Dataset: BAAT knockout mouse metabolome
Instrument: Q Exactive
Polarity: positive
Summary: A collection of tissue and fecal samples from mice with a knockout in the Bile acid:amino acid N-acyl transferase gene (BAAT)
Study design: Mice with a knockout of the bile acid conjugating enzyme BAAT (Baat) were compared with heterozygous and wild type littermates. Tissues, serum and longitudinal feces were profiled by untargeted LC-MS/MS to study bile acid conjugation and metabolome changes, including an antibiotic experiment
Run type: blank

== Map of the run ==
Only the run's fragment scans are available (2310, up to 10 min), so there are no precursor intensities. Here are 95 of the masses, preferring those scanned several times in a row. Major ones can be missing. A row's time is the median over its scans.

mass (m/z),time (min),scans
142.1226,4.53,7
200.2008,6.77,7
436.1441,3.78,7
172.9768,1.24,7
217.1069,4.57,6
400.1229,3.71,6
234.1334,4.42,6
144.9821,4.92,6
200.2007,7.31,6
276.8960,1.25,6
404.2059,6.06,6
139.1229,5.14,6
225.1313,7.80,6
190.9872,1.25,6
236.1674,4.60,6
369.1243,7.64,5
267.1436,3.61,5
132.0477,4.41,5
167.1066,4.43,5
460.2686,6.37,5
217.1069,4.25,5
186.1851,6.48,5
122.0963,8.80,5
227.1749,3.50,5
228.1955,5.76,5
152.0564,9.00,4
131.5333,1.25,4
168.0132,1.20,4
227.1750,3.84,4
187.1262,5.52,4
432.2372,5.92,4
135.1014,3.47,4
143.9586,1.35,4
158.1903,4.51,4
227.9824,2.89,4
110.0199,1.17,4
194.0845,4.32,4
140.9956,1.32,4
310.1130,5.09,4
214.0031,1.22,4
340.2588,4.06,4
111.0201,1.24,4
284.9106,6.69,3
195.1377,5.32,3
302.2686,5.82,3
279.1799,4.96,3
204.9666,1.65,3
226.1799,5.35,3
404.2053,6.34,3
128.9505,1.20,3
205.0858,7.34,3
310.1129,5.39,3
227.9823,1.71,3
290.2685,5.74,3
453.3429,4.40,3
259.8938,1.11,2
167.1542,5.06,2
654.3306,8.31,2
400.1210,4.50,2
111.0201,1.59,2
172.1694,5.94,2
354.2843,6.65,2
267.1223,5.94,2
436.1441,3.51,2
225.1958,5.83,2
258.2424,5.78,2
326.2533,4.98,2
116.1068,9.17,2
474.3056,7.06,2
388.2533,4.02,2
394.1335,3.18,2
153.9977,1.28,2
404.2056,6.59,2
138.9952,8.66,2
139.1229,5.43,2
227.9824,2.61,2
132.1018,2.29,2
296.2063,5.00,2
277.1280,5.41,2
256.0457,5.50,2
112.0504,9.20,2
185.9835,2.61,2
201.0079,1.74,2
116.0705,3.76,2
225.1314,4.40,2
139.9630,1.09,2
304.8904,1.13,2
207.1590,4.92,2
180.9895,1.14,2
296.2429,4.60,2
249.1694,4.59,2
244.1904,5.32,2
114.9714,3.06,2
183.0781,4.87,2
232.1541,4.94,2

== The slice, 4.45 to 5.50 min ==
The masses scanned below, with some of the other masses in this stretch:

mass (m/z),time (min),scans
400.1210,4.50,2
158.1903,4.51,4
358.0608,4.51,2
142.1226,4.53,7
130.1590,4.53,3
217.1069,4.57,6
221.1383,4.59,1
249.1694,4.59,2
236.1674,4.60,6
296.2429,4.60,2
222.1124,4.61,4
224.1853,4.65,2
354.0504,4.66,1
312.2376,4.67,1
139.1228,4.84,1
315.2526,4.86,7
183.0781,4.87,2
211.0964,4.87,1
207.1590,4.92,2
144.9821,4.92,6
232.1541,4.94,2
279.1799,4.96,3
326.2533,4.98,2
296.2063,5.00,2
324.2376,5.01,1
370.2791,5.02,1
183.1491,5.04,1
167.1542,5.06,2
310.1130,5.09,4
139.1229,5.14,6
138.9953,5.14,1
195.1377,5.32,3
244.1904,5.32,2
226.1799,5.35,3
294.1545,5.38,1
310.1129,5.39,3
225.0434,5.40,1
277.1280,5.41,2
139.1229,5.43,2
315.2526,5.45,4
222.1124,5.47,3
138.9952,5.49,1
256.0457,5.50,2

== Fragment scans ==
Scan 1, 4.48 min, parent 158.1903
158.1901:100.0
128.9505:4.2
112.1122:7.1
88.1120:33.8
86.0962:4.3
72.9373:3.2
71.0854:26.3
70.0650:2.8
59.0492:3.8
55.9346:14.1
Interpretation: Assigned ions: 88.1120 C5H14N+, 86.0962 C5H12N+, 71.0854 C5H11+. The ion is C10H24N+. Class: Organonitrogen compounds.

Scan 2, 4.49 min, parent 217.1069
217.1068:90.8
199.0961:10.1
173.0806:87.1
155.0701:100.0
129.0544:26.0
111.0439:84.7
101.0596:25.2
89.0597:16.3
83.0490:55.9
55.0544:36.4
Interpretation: The ion is C10H17O5+.

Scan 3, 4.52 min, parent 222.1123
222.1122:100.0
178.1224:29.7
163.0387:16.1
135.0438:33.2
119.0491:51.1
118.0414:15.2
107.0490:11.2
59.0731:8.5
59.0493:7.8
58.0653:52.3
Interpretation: The ion is C12H16NO3+.

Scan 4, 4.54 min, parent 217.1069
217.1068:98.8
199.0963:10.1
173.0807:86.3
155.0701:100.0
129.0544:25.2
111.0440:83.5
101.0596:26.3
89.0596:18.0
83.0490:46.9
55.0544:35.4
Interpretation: Fragment formulas: 173.0807 C8H13O4+, 155.0701 C8H11O3+. The ion is C10H17O5+.

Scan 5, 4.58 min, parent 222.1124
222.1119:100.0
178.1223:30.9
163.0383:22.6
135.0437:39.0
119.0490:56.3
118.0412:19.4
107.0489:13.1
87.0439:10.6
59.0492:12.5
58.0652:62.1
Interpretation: The ion is C12H16NO3+.

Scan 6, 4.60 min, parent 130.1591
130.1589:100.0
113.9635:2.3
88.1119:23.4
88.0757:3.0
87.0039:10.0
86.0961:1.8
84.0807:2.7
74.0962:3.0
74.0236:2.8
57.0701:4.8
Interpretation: Assigned ions: 88.1119 C5H14N+, 86.0961 C5H12N+, 74.0962 C4H12N+, 57.0701 C4H9+. The ion is C8H20N+.

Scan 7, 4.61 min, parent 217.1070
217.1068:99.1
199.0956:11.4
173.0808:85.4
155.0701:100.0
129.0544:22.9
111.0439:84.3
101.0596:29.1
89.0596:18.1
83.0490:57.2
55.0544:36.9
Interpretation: The ion is C10H17O5+.

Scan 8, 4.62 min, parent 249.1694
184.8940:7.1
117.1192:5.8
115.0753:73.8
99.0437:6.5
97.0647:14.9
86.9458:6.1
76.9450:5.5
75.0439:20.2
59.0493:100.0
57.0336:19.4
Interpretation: Likely formula C12H24O5 ([M+H]+, ion C12H25O5+).

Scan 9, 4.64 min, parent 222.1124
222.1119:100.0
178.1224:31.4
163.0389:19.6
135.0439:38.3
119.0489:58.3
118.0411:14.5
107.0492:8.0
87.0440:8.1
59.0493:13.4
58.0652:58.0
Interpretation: The ion is C12H16NO3+.

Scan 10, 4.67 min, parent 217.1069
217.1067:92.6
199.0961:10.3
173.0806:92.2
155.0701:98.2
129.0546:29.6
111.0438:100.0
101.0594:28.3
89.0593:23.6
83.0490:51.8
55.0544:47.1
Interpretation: The ion is C10H17O5+.

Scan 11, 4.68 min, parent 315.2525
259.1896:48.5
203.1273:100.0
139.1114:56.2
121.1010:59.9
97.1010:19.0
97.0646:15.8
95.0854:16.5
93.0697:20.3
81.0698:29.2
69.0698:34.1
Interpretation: C18H34O4, seen as [M+H]+. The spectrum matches Dibutyl sebacate, CCCCOC(=O)CCCCCCCCC(=O)OCCCC (MSI level 2).

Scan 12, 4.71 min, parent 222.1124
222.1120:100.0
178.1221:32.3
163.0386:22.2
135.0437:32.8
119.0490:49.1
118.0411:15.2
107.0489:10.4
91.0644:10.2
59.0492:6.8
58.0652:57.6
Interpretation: Peaks explained: 178.1221 C11H16NO+, 163.0386 C9H7O3+, 135.0437 C8H7O2+, 119.0490 C8H7O+, 107.0489 C7H7O+, 58.0652 C3H8N+. The ion is C12H16NO3+.

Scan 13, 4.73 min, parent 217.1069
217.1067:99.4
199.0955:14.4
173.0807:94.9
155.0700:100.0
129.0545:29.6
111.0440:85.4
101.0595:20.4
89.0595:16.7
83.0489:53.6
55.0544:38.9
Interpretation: The ion is C10H17O5+.

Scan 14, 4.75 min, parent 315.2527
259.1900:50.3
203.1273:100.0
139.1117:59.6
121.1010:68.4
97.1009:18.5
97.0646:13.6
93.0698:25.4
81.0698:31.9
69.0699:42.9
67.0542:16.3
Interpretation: Fragments: 203.1273 C10H19O4+, 121.1010 C9H13+. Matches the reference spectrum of Dibutyl sebacate. Formula C18H34O4, ion [M+H]+, structure CCCCOC(=O)CCCCCCCCC(=O)OCCCC.

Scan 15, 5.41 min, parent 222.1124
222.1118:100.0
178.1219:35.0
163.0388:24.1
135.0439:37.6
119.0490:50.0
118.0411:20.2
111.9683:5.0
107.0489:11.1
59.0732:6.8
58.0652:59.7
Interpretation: Fragments: 135.0439 C8H7O2+, 119.0490 C8H7O+, 58.0652 C3H8N+. The ion is C12H16NO3+.

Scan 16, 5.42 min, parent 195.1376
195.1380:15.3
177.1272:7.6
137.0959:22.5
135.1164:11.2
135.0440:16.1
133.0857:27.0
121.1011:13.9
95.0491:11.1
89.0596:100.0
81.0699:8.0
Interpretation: Likely formula C12H18O2 ([M+H]+, ion C12H19O2+).
Possible structures for C12H18O2 [M+H]+ (probability): C=C(C)C1CC=C(C)C(OC(C)=O)C1: 0.16; other: 0.84

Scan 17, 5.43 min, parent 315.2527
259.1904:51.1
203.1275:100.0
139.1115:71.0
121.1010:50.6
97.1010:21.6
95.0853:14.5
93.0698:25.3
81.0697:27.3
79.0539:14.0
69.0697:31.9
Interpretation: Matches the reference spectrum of Dibutyl sebacate. Formula C18H34O4, ion [M+H]+, structure CCCCOC(=O)CCCCCCCCC(=O)OCCCC.

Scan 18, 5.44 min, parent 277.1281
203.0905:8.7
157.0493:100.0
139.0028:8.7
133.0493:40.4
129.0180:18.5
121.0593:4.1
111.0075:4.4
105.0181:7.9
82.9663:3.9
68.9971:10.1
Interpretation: [M+H]+, C12H20O7, CCOC(=O)CC(O)(CC(=O)OCC)C(=O)OCC, Triethyl citrate [level 2]

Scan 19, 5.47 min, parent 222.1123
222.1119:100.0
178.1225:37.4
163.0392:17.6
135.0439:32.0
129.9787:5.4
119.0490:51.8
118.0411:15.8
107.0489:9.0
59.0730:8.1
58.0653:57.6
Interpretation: The ion is C12H16NO3+.

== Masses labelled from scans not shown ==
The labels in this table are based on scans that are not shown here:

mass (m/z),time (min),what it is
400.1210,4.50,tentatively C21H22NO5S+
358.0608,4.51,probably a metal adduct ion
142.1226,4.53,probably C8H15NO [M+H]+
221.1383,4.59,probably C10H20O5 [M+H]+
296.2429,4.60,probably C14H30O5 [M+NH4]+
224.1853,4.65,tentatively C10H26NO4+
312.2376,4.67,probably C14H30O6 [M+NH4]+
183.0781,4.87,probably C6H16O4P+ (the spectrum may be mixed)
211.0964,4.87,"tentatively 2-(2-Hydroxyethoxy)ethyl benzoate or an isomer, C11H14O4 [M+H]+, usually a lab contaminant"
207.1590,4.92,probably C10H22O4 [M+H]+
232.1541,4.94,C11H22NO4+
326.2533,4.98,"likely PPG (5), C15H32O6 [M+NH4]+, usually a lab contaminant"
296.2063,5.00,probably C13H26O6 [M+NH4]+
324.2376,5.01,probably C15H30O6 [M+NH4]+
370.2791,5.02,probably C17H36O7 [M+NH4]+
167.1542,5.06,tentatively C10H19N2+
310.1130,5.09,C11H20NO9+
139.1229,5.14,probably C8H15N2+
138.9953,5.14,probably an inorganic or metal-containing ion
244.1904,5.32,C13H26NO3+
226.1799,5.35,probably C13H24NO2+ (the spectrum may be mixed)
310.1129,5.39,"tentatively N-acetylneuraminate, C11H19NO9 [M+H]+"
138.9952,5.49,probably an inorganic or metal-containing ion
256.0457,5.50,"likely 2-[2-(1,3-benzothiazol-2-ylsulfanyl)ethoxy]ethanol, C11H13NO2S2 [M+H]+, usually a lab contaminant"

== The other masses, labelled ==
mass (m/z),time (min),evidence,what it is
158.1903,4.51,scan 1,C10H24N+
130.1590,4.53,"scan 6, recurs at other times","C8H20N+ (perhaps background, or a peak's tail)"
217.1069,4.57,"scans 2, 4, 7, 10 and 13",C10H17O5+
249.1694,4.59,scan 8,probably C12H24O5 [M+H]+
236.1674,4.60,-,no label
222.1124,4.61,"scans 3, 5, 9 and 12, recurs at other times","C12H16NO3+ (perhaps background, or a peak's tail)"
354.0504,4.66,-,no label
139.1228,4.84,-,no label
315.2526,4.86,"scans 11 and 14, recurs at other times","putatively Dibutyl sebacate, C18H34O4 [M+H]+, usually a lab contaminant (perhaps background, or a peak's tail)"
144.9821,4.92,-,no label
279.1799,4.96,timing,probably [M+H]+ of the molecule that gives 296.2063 (C13H26O6)
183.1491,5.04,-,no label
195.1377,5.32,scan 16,probably C12H18O2 [M+H]+
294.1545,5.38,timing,"probably [M+NH4]+ of the molecule that gives 277.1280 (putatively Triethyl citrate), usually a lab contaminant"
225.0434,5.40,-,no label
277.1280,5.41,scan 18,"putatively Triethyl citrate, C12H20O7 [M+H]+, usually a lab contaminant"
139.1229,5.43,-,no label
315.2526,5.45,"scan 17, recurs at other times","putatively Dibutyl sebacate, C18H34O4 [M+H]+, usually a lab contaminant (perhaps background, or a peak's tail)"
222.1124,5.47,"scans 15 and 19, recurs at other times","C12H16NO3+ (perhaps background, or a peak's tail)"

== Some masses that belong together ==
- At 5.00 min, 2 masses probably come from one molecule, C13H26O6: 296.2063 [M+NH4]+ and 279.1799 [M+H]+.
- At 5.41 min, 2 masses probably come from one molecule, putatively Triethyl citrate (C12H20O7), usually a lab contaminant: 277.1280 [M+H]+ and 294.1545 [M+NH4]+.